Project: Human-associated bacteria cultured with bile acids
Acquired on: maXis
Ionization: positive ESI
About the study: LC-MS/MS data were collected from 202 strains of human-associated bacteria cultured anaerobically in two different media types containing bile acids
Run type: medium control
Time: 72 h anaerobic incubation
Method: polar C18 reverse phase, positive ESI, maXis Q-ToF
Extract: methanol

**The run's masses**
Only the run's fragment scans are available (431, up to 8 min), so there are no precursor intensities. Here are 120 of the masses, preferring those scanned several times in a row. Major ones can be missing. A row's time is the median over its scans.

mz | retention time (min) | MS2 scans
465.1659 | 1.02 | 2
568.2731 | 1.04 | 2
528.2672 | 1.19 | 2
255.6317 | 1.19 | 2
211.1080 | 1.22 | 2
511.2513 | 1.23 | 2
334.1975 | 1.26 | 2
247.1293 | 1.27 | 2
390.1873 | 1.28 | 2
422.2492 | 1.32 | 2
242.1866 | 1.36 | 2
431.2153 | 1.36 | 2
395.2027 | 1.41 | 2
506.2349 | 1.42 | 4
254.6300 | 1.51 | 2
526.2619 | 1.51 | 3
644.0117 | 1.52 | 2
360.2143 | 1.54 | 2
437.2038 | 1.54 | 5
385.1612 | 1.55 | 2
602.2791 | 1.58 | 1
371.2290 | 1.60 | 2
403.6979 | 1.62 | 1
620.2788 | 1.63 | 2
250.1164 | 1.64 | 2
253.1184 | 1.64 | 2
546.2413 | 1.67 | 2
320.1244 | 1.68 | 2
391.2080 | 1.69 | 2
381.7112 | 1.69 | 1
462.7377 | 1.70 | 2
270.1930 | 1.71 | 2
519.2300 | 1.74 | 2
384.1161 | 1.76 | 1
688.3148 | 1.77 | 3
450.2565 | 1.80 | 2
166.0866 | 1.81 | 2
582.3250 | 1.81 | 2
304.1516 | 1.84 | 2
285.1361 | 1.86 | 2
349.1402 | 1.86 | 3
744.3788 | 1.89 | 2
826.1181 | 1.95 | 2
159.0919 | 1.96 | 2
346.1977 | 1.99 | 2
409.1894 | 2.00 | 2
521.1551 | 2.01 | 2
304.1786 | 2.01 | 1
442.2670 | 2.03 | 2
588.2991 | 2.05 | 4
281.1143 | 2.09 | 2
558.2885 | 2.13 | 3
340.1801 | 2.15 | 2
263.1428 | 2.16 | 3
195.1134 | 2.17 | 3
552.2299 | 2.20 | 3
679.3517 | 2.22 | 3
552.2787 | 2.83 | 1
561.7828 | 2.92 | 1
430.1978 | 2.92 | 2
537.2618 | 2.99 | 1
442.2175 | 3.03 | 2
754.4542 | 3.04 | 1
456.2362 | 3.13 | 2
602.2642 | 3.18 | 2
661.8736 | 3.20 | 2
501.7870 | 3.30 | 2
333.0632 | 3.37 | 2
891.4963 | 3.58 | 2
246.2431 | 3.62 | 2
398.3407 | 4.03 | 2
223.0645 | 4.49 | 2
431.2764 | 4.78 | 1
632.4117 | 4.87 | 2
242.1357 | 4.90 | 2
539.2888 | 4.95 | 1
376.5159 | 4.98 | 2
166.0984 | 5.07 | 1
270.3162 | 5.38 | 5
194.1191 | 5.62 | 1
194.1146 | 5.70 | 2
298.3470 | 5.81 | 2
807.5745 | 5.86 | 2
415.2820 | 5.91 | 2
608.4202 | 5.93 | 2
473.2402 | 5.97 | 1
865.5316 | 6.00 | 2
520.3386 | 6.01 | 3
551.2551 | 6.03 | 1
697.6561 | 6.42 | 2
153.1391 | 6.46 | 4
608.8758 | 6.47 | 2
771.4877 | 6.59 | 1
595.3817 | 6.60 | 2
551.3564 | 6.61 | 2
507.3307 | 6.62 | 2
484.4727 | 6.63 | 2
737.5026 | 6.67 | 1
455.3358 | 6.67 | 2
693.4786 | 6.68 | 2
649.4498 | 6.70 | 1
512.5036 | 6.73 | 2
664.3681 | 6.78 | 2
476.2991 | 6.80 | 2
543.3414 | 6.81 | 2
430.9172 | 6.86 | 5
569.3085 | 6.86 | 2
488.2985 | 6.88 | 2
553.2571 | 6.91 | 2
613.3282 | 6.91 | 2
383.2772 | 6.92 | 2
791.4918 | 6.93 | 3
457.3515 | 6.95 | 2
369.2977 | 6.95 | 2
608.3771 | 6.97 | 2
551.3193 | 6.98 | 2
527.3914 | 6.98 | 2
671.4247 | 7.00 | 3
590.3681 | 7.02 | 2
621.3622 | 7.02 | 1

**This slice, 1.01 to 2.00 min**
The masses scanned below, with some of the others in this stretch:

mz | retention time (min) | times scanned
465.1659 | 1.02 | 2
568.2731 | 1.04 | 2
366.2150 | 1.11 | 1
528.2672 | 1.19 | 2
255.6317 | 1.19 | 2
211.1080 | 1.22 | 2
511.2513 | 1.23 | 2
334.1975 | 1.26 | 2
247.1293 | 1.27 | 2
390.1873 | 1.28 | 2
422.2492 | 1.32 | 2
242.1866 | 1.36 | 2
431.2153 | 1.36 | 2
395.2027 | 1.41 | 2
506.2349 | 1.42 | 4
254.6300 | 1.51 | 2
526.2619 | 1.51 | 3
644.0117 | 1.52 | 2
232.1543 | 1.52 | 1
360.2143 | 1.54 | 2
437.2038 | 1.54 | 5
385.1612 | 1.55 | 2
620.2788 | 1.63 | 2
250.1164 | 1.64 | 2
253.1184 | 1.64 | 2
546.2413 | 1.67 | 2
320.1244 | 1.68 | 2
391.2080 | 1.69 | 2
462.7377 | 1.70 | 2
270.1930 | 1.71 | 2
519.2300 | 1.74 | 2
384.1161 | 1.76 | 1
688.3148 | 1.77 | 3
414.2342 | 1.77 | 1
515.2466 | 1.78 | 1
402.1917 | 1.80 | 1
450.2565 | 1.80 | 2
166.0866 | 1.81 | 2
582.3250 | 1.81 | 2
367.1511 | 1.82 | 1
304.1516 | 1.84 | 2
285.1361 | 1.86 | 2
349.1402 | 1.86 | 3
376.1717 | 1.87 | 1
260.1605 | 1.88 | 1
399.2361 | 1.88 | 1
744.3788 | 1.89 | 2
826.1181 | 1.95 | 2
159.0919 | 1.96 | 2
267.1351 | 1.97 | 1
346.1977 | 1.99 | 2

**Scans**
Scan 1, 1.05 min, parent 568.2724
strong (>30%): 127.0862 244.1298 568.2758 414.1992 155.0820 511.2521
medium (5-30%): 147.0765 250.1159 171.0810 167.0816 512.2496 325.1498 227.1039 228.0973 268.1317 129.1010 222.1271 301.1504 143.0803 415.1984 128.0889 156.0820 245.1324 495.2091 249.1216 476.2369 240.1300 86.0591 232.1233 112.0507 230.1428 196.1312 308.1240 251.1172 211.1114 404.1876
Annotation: Likely formula C24H37N7O9 ([M+H]+, ion C24H38N7O9+). Class: Polypeptides.
Chance of each structure for C24H37N7O9 [M+H]+: 11% NCC(=O)N1CCCC1C(=O)N1CC(O)CC1C(=O)NCC(=O)N1CCCC1C(=O)NC(CCC(N)=O)C(=O)O (in silico); 89% none of these
Annotated peaks: 568.2758 = C24H38N7O9+ (precursor); 512.2496 = C21H34N7O8+ (loss of C3H4O); 511.2521 = C22H35N6O8+ (loss of C2H3NO); 495.2091 = C22H31N4O9+ (loss of C2H7N3); 476.2369 = C19H34N5O9+ (loss of C5H4N2); 414.1992 = C17H28N5O7+ (loss of C7H10N2O2); 404.1876 = C14H26N7O7+ (loss of C10H12O2); 308.1240 = C14H18N3O5+; 268.1317 = C13H14N7+; 250.1159 = C7H16N5O5+; 240.1300 = C6H18N5O5+; 228.0973 = C9H14N3O4+; 222.1271 = C16H16N+; 211.1114 = C15H15O+; 196.1312 = C7H14N7+; 171.0810 = C12H11O+; 167.0816 = C8H11N2O2+; 156.0820 = C11H10N+; 155.0820 = C7H11N2O2+; 147.0765 = C5H11N2O3+; 127.0862 = C6H11N2O+; 112.0507 = C4H6N3O+

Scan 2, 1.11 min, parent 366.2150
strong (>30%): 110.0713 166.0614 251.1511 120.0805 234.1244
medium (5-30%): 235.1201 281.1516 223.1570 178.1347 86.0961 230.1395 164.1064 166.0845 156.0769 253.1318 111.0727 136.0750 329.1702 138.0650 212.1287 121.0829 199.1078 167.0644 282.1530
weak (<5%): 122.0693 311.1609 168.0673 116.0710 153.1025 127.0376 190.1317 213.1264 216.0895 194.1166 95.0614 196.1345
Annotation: Likely formula C17H27N5O4 ([M+H]+, ion C17H28N5O4+).
Chance of each structure for C17H27N5O4 [M+H]+: 47% CC(C)CC(N)C(=O)NC(Cc1cnc[nH]1)C(=O)N1CCCC1C(=O)O; 11% CCC(C)C(N)C(=O)NC(Cc1cnc[nH]1)C(=O)N1CCCC1C(=O)O; 42% none of these
Annotated peaks: 281.1516 = C14H21N2O4+ (loss of C3H7N3); 251.1511 = C12H19N4O2+ (loss of C5H9NO2); 235.1201 = C11H15N4O2+ (loss of C6H13NO2); 234.1244 = C12H16N3O2+ (loss of C5H12N2O2); 212.1287 = C11H18NO3+ (loss of C6H10N4O); 199.1078 = C9H15N2O3+ (loss of C8H13N3O); 178.1347 = C10H16N3+ (loss of C7H12N2O4); 166.0845 = C7H10N4O+•; 166.0614 = C7H8N3O2+; 164.1064 = C10H14NO+; 156.0769 = C6H10N3O2+; 153.1025 = C8H13N2O+; 120.0805 = C8H10N+; 116.0710 = C5H10NO2+; 110.0713 = C5H8N3+; 86.0961 = C5H12N+

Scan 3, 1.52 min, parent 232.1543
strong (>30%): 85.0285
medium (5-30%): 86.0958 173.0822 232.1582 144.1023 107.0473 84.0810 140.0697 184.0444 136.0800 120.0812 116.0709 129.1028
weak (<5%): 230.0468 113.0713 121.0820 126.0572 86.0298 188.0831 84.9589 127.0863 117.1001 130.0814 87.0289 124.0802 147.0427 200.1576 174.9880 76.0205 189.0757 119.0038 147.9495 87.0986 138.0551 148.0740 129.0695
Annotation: [M+H]+ of CAR 4:0, C11H21NO4 (rule-based lipid annotation). Branching and the place of the chain on the backbone are not determined.
Annotated peaks: 144.1023 = C7H14NO2+ (loss of C4H8O2); 120.0812 = C8H10N+; 116.0709 = C5H10NO2+ (loss of C6H12O2); 86.0958 = C5H12N+ (loss of C6H10O4); 85.0285 = C4H5O2+ (loss of C7H17NO2); 84.0810 = C5H10N+ (loss of C6H12O4)

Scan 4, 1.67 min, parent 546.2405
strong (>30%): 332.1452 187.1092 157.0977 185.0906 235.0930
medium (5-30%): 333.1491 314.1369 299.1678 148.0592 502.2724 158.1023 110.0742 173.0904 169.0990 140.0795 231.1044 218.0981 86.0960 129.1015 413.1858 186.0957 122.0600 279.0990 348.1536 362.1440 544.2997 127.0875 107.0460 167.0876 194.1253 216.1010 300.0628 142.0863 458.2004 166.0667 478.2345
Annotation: Likely formula C22H35N5O11 ([M+H]+, ion C22H36N5O11+). Class: Polypeptides.
Chance of each structure for C22H35N5O11 [M+H]+: 22% CC(C)C(NC(=O)C(N)CC(=O)O)C(=O)N1CCCC1C(=O)NC(CO)C(=O)NC(CCC(=O)O)C(=O)O (in silico); 78% none of these
Annotated peaks: 362.1440 = C15H24NO9+ (loss of C7H12N4O2); 332.1452 = C13H22N3O7+; 300.0628 = C14H10N3O5+; 279.0990 = C13H15N2O5+; 235.0930 = C8H15N2O6+; 218.0981 = C16H12N+; 194.1253 = C5H16N5O3+; 185.0906 = C6H11N5O2+•; 157.0977 = C7H13N2O2+; 142.0863 = C7H12NO2+; 127.0875 = C6H11N2O+; 122.0600 = C7H8NO+; 107.0460 = C2H7N2O3+; 86.0960 = C5H12N+

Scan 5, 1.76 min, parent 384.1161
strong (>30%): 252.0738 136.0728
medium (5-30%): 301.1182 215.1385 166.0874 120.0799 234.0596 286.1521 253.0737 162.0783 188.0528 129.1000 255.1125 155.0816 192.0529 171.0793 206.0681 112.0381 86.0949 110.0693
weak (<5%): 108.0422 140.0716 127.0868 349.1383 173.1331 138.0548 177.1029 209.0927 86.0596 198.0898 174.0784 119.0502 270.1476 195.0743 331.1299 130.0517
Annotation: [M+H]+ of C14H17N5O8, probably S-N6-succinyladenosine, O=C(O)CC(Nc1ncnc2c1ncn2C1OC(CO)C(O)C1O)C(=O)O.
Chance of each structure for C14H17N5O8 [M+H]+: 76% S-N6-succinyladenosine, O=C(O)CC(Nc1ncnc2c1ncn2C1OC(CO)C(O)C1O)C(=O)O; 24% none of these
Annotated peaks: 253.0737 = C13H9N4O2+; 252.0738 = C9H10N5O4+ (loss of C5H8O4); 234.0596 = C6H10N4O6+•; 206.0681 = C8H8N5O2+ (loss of C6H10O6); 166.0874 = C9H12NO2+; 162.0783 = C7H8N5+; 155.0816 = C7H11N2O2+; 140.0716 = C7H10NO2+; 127.0868 = C6H11N2O+

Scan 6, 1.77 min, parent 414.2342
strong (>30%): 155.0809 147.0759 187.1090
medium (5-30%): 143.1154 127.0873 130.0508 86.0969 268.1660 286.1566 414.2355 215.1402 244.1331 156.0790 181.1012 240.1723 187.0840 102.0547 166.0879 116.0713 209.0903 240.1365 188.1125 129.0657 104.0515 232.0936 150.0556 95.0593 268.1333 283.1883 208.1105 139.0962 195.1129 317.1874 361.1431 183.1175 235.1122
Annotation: Tentative composition C18H32N5O6+. This scan alone may not settle the call.
Chance of each structure for C18H31N5O6 [M+H]+: 14% CC(C)CC(NC(=O)CNC(=O)C1CCCN1)C(=O)NC(CCC(N)=O)C(=O)O; 86% none of these
Annotated peaks: 414.2355 = C18H32N5O6+ (precursor); 286.1566 = C16H20N3O2+; 283.1883 = C11H27N2O6+ (loss of C7H5N3); 268.1660 = C13H22N3O3+ (loss of C5H10N2O3); 244.1331 = C15H18NO2+; 232.0936 = C8H14N3O5+ (loss of C10H18N2O); 215.1402 = C10H19N2O3+ (loss of C8H13N3O3); 195.1129 = C10H15N2O2+; 187.1090 = C8H15N2O3+; 183.1175 = C14H15+; 181.1012 = C14H13+; 155.0809 = C7H11N2O2+; 150.0556 = C8H8NO2+; 147.0759 = C5H11N2O3+; 130.0508 = C5H8NO3+; 129.0657 = C5H9N2O2+; 127.0873 = C6H11N2O+; 116.0713 = C5H10NO2+; 102.0547 = C4H8NO2+; 86.0969 = C5H12N+

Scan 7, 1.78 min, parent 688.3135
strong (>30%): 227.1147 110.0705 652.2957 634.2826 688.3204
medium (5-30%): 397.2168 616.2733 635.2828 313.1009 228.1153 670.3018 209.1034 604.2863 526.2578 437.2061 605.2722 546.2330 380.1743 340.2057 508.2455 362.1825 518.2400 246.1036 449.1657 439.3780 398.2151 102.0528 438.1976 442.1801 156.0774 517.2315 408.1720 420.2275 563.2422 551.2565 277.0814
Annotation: Neutral losses: H2O to 670.3018, 2 H2O to 652.2957, 3 H2O to 634.2826.

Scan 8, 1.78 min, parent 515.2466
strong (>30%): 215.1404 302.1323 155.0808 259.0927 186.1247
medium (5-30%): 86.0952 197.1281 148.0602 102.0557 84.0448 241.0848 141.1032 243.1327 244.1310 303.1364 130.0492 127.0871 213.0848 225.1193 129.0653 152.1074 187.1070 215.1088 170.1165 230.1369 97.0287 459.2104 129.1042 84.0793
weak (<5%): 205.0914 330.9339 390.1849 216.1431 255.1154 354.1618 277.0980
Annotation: Tentative composition C21H35N6O9+.
Annotated peaks: 459.2104 = C19H31N4O9+ (loss of C2H4N2); 354.1618 = C11H24N5O8+ (loss of C10H11NO); 243.1327 = C9H17N5O3+•; 225.1193 = C6H17N4O5+; 215.1404 = C10H19N2O3+; 197.1281 = C10H17N2O2+; 186.1247 = C8H16N3O2+; 152.1074 = C9H14NO+; 148.0602 = C5H10NO4+; 141.1032 = C7H13N2O+; 130.0492 = C5H8NO3+; 129.0653 = C5H9N2O2+; 127.0871 = C6H11N2O+; 102.0557 = C4H8NO2+; 97.0287 = C5H5O2+; 84.0448 = C4H6NO+

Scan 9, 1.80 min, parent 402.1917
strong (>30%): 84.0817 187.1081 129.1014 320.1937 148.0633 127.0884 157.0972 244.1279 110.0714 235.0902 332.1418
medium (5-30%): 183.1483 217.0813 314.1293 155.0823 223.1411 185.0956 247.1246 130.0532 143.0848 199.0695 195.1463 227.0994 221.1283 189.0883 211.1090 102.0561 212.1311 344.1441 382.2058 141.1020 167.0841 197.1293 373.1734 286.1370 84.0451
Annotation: By mass alone: 84.0817 C5H10N+, 84.0451 C4H6NO+. Often a marker: 84.0817 (lysine or pipecolate immonium); isomers are possible.

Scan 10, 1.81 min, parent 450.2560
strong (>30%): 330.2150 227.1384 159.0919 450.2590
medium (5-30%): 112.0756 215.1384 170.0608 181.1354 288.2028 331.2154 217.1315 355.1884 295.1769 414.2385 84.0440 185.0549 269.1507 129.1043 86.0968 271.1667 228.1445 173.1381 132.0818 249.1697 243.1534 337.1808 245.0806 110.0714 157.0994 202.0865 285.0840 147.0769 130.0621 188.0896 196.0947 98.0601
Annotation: Neutral losses: C6H10O5 to 288.2028. By mass alone: 159.0919 C10H11N2+, 132.0818 C9H10N+, 86.0968 C5H12N+, 84.0440 C4H6NO+. Often a marker: 159.0919 (tryptophan immonium), 84.0440 (glutamate or glutamine fragment); isomers are possible.

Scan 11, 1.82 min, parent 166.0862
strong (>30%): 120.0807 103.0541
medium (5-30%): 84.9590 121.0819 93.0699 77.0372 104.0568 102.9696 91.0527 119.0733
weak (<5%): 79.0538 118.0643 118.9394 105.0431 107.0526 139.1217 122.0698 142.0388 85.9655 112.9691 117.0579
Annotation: [M+H]+ of C9H11NO2, probably Phenylalanine, NC(Cc1ccccc1)C(=O)O.
Chance of each structure for C9H11NO2 [M+H]+: 86% Phenylalanine, NC(Cc1ccccc1)C(=O)O; 14% none of these
Annotated peaks: 120.0807 = C8H10N+ phenylalanine immonium; 103.0541 = C8H7+ (loss of CH5NO2); 93.0699 = C7H9+ (loss of C2H3NO2); 79.0538 = C6H7+ (loss of C3H5NO2)

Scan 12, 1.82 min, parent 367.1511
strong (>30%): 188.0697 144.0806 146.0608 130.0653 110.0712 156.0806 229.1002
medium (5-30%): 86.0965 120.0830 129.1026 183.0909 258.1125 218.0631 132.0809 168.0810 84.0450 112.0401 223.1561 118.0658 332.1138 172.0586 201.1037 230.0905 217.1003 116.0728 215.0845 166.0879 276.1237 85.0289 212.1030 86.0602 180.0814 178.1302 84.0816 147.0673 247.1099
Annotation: Likely formula C17H22N2O7 ([M+H]+, ion C17H23N2O7+).
Chance of each structure for C17H22N2O7 [M+H]+: 45% 1-beta-D-Glucopyranosyl-L-tryptophan, NC(Cc1cn(C2OC(CO)C(O)C(O)C2O)c2ccccc12)C(=O)O; 55% none of these
Annotated peaks: 332.1138 = C17H18NO6+ (loss of H2O + NH3); 276.1237 = C15H18NO4+ (loss of C2H5NO3); 258.1125 = C15H16NO3+ (loss of C2H7NO4); 230.0905 = C9H14N2O5+•; 223.1561 = C13H21NO2+•; 201.1037 = C12H13N2O+ (loss of C5H10O6); 183.0909 = C12H11N2+ (loss of C5H12O7); 180.0814 = C13H10N+; 168.0810 = C12H10N+ (loss of C5H13NO7); 156.0806 = C11H10N+; 146.0608 = C9H8NO+; 144.0806 = C10H10N+; 132.0809 = C9H10N+; 130.0653 = C9H8N+; 129.1026 = C6H13N2O+; 118.0658 = C8H8N+; 112.0401 = C5H6NO2+; 86.0965 = C5H12N+; 86.0602 = C4H8NO+; 85.0289 = C4H5O2+; 84.0816 = C5H10N+; 84.0450 = C4H6NO+

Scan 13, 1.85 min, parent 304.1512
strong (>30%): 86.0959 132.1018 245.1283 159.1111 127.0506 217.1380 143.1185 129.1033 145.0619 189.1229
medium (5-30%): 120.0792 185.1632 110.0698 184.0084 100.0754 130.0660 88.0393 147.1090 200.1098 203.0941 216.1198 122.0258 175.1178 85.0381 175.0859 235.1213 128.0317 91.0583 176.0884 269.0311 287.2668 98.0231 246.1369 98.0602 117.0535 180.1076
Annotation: Composition C12H22N3O6+; not identified further. This scan alone may not settle the call.
Chance of each structure for C12H21N3O6 [M+H]+: 12% Asp-Gly-Leu, CC(C)CC(NC(=O)CNC(=O)C(N)CC(=O)O)C(=O)O; 11% Gly-Asp-Leu, CC(C)CC(NC(=O)C(CC(=O)O)NC(=O)CN)C(=O)O; 7% Asp-Gly-Ile, CCC(C)C(NC(=O)CNC(=O)C(N)CC(=O)O)C(=O)O; 5% Gly-Asp-Ile, CCC(C)C(NC(=O)C(CC(=O)O)NC(=O)CN)C(=O)O; 4% Leu-Gly-Asp, CC(C)CC(N)C(=O)NCC(=O)NC(CC(=O)O)C(=O)O; 61% none of these
Annotated peaks: 189.1229 = C8H17N2O3+ (loss of C4H5NO3); 175.0859 = C10H11N2O+; 145.0619 = C5H9N2O3+ (loss of C7H13NO3); 143.1185 = C7H15N2O+ (loss of C5H7NO5); 132.1018 = C6H14NO2+ (loss of C6H8N2O4); 130.0660 = C9H8N+; 129.1033 = C6H13N2O+ (loss of C6H9NO5); 127.0506 = C5H7N2O2+ (loss of C7H15NO4); 100.0754 = C5H10NO+; 98.0602 = C5H8NO+; 98.0231 = C4H4NO2+; 88.0393 = C3H6NO2+; 86.0959 = C5H12N+

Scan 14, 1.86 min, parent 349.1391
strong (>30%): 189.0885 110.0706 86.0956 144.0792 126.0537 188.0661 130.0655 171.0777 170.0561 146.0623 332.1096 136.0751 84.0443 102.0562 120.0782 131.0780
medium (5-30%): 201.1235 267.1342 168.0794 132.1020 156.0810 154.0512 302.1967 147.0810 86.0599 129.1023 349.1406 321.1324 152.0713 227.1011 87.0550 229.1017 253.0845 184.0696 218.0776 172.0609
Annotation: Appears at about the same time as scan 12, and the two masses fit one molecule, C17H22N2O7, as [M+H]+ there and [M+H-H2O]+ here. That would make the ion C17H21N2O6+.

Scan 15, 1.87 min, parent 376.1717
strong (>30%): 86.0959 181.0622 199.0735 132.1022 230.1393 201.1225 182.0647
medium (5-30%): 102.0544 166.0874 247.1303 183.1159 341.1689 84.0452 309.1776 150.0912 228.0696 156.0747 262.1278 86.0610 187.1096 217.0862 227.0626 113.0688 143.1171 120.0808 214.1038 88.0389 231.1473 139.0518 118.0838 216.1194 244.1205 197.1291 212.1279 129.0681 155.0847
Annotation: Tentative composition C15H26N3O8+.
Chance of each structure for C15H25N3O8 [M+H]+: 17% Glu-Asp-Leu, CC(C)CC(NC(=O)C(CC(=O)O)NC(=O)C(N)CCC(=O)O)C(=O)O; 8% Glu-Asp-Ile, CCC(C)C(NC(=O)C(CC(=O)O)NC(=O)C(N)CCC(=O)O)C(=O)O; 6% Asp-Glu-Leu, CC(C)CC(NC(=O)C(CCC(=O)O)NC(=O)C(N)CC(=O)O)C(=O)O; 5% Asp-Glu-Ile, CCC(C)C(NC(=O)C(CCC(=O)O)NC(=O)C(N)CC(=O)O)C(=O)O; 64% none of these
Annotated peaks: 262.1278 = C11H20NO6+ (loss of C4H6N2O2); 247.1303 = C10H19N2O5+ (loss of C5H7NO3); 244.1205 = C14H16N2O2+•; 230.1393 = C11H20NO4+ (loss of C4H6N2O4); 217.0862 = C13H13O3+; 214.1038 = C5H16N3O6+ (loss of C10H10O2); 212.1279 = C11H18NO3+ (loss of C4H8N2O5); 201.1225 = C9H17N2O3+ (loss of C6H9NO5); 199.0735 = C11H9N3O+•; 197.1291 = C10H17N2O2+ (loss of C5H9NO6); 187.1096 = C11H13N3+•; 166.0874 = C9H12NO2+; 150.0912 = C9H12NO+; 132.1022 = C6H14NO2+; 120.0808 = C8H10N+; 102.0544 = C4H8NO2+; 88.0389 = C3H6NO2+; 86.0959 = C5H12N+; 86.0610 = C4H8NO+; 84.0452 = C4H6NO+

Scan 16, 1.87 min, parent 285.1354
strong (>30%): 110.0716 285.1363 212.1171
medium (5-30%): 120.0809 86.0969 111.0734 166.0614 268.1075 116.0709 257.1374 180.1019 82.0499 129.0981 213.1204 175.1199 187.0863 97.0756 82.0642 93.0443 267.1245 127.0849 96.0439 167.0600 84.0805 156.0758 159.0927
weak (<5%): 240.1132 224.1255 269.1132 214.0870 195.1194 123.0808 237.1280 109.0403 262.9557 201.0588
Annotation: Composition C15H17N4O2+; not identified further. Class: Carboxylic acids and derivatives.
Chance of each structure: 49% CYCLO(-HIS-PHE), O=C1NC(Cc2cnc[nH]2)C(=O)NC1Cc1ccccc1 as [M+H]+; 14% Phe-his, NC(Cc1ccccc1)C(=O)NC(Cc1cnc[nH]1)C(=O)O as [M+H-H2O]+; 37% none of these
Annotated peaks: 285.1363 = C15H17N4O2+ (precursor); 268.1075 = C15H14N3O2+ (loss of NH3); 267.1245 = C15H15N4O+ (loss of H2O); 240.1132 = C14H14N3O+ (loss of CH3NO); 214.0870 = C13H12NO2+ (loss of C2H5N3); 187.0863 = C11H11N2O+ (loss of C4H6N2O); 180.1019 = C10H14NO2+ (loss of C5H3N3); 167.0600 = C11H7N2+ (loss of C4H10N2O2); 166.0614 = C7H8N3O2+ (loss of C8H9N); 159.0927 = C10H11N2+ (loss of C5H6N2O2); 120.0809 = C8H10N+ (loss of C7H7N3O2); 116.0709 = C5H10NO2+ (loss of C10H7N3); 110.0716 = C5H8N3+ (loss of C10H9NO2); 97.0756 = C5H9N2+ (loss of C10H8N2O2); 96.0439 = C5H6NO+ (loss of C10H11N3O); 93.0443 = C5H5N2+ (loss of C10H12N2O2); 86.0969 = C5H12N+ (loss of C10H5N3O2); 84.0805 = C5H10N+

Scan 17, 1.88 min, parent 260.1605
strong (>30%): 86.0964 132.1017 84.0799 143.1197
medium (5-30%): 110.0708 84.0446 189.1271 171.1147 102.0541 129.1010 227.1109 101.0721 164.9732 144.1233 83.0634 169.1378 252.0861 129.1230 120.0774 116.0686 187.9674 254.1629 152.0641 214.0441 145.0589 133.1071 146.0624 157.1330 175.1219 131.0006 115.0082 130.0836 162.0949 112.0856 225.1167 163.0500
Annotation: Likely formula C11H21N3O4 ([M+H]+, ion C11H22N3O4+). Class: Carboxylic acids and derivatives.
Chance of each structure for C11H21N3O4 [M+H]+: 13% Gly-Ala-Ile, CCC(C)C(NC(=O)C(C)NC(=O)CN)C(=O)O; 6% Gly-Ile-Ala, CCC(C)C(NC(=O)CN)C(=O)NC(C)C(=O)O; 5% Ala-Gly-Ile, CCC(C)C(NC(=O)CNC(=O)C(C)N)C(=O)O; 76% none of these
Annotated peaks: 189.1271 = C11H15N3+•; 157.1330 = C8H17N2O+ (loss of C3H5NO3); 132.1017 = C6H14NO2+ (loss of C5H8N2O2); 120.0774 = C3H10N3O2+ (loss of C8H12O2); 110.0708 = C5H8N3+ (loss of C6H14O4); 102.0541 = C4H8NO2+ (loss of C7H14N2O2); 86.0964 = C5H12N+ (loss of C6H10N2O4); 84.0799 = C5H10N+ (loss of C6H12N2O4); 84.0446 = C4H6NO+ (loss of C7H16N2O3)

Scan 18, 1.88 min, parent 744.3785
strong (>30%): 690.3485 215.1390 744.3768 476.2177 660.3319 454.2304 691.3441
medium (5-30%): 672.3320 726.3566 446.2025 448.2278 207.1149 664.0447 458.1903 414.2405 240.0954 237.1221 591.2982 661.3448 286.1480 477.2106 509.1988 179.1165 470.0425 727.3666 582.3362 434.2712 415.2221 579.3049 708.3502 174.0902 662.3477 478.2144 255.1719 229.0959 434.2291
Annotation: Neutral losses: 3 H2O to 690.3485.

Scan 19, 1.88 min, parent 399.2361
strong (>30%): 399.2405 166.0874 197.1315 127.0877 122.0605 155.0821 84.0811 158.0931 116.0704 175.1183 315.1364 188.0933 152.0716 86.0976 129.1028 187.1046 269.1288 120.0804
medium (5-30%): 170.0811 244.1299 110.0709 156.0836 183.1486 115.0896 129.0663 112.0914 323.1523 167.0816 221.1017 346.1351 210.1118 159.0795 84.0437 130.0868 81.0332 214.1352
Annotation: By mass alone: 166.0874 C9H12NO2+, 152.0716 C8H10NO2+, 130.0868 C6H12NO2+, 129.1028 C6H13N2O+, 127.0877 C6H11N2O+, 122.0605 C7H8NO+, 120.0804 C8H10N+, 116.0704 C5H10NO2+, 110.0709 C5H8N3+, 84.0811 C5H10N+, 84.0437 C4H6NO+. Often a marker: 120.0804 (phenylalanine immonium), 110.0709 (histidine immonium), 84.0811 (lysine or pipecolate immonium); isomers are possible.

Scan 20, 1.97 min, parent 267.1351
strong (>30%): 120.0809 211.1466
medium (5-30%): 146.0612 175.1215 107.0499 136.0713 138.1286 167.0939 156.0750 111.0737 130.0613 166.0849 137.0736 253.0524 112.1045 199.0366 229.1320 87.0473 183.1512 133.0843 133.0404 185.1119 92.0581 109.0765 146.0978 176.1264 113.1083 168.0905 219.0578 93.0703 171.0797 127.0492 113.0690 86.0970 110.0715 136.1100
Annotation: Tentatively H-Thr-Phe-OH, CC(O)C(N)C(=O)NC(Cc1ccccc1)C(=O)O or a related isomer (C13H18N2O4, [M+H]+). Class: Carboxylic acids and derivatives. This scan alone may not settle the call.
Chance of each structure for C13H18N2O4 [M+H]+: 12% H-Thr-Phe-OH, CC(O)C(N)C(=O)NC(Cc1ccccc1)C(=O)O; 88% none of these
Annotated peaks: 171.0797 = C12H11O+; 167.0939 = C9H13NO2+•; 146.0612 = C9H8NO+ (loss of C4H11NO3); 138.1286 = C9H16N+ (loss of C4H3NO4); 133.0404 = C7H5N2O+ (loss of C6H14O3); 120.0809 = C8H10N+ (loss of C5H9NO4); 113.1083 = C6H13N2+ (loss of C7H6O4); 109.0765 = C6H9N2+ (loss of C7H10O4); 107.0499 = C7H7O+ (loss of C6H12N2O3); 93.0703 = C7H9+ (loss of C6H10N2O4); 86.0970 = C5H12N+ (loss of C8H7NO4)

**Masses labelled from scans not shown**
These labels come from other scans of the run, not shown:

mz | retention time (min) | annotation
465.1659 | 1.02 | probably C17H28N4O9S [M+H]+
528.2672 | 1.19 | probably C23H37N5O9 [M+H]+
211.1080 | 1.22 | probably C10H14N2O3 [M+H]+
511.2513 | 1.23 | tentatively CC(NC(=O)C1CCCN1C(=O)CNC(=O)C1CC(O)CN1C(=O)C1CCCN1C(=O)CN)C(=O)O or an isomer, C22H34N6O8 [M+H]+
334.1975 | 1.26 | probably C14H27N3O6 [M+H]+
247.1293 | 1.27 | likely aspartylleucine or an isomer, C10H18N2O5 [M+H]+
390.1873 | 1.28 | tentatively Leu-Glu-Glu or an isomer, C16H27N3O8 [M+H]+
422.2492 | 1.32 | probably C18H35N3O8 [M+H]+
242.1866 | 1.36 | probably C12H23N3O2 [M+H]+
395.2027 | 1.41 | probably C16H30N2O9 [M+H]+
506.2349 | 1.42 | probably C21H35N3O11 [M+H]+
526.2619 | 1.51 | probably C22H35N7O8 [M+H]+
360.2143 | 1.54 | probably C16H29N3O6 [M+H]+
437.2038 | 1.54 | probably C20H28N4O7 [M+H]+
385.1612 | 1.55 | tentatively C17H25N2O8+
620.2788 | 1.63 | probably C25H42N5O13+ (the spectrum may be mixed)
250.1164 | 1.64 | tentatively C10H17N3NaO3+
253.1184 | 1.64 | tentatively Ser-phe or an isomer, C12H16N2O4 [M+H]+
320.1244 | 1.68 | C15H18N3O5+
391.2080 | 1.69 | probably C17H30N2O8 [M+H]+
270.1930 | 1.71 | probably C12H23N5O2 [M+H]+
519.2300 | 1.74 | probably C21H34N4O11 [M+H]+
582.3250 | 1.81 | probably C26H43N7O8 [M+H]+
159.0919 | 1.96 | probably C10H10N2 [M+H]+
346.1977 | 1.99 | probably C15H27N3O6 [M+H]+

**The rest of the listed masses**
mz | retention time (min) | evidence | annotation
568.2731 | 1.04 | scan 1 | probably C24H37N7O9 [M+H]+
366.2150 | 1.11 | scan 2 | probably C17H27N5O4 [M+H]+
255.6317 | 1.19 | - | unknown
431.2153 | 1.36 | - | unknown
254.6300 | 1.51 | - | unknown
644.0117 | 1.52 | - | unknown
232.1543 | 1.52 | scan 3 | CAR 4:0, C11H21NO4 [M+H]+
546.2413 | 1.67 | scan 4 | probably C22H35N5O11 [M+H]+
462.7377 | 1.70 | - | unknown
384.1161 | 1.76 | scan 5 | likely S-N6-succinyladenosine, C14H17N5O8 [M+H]+
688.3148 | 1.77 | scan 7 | unknown
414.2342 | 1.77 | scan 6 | tentatively C18H32N5O6+
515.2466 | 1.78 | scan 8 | tentatively C21H35N6O9+
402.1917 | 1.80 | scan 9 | unknown
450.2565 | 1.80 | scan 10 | unknown
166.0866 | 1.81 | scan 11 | likely Phenylalanine, C9H11NO2 [M+H]+
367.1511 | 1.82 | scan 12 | probably C17H22N2O7 [M+H]+
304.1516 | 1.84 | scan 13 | probably C12H22N3O6+
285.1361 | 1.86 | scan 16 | C15H17N4O2+
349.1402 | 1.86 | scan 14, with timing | probably [M+H-H2O]+ of the molecule that gives 367.1511 (C17H22N2O7)
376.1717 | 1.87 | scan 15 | tentatively C15H26N3O8+
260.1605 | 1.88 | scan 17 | probably C11H21N3O4 [M+H]+
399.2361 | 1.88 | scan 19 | unknown
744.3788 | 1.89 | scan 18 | unknown
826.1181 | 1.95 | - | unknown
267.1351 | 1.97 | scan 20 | tentatively H-Thr-Phe-OH or an isomer, C13H18N2O4 [M+H]+

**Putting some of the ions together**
- At 1.82 min, 2 masses probably come from one molecule, C17H22N2O7: 367.1511 [M+H]+ and 349.1402 [M+H-H2O]+.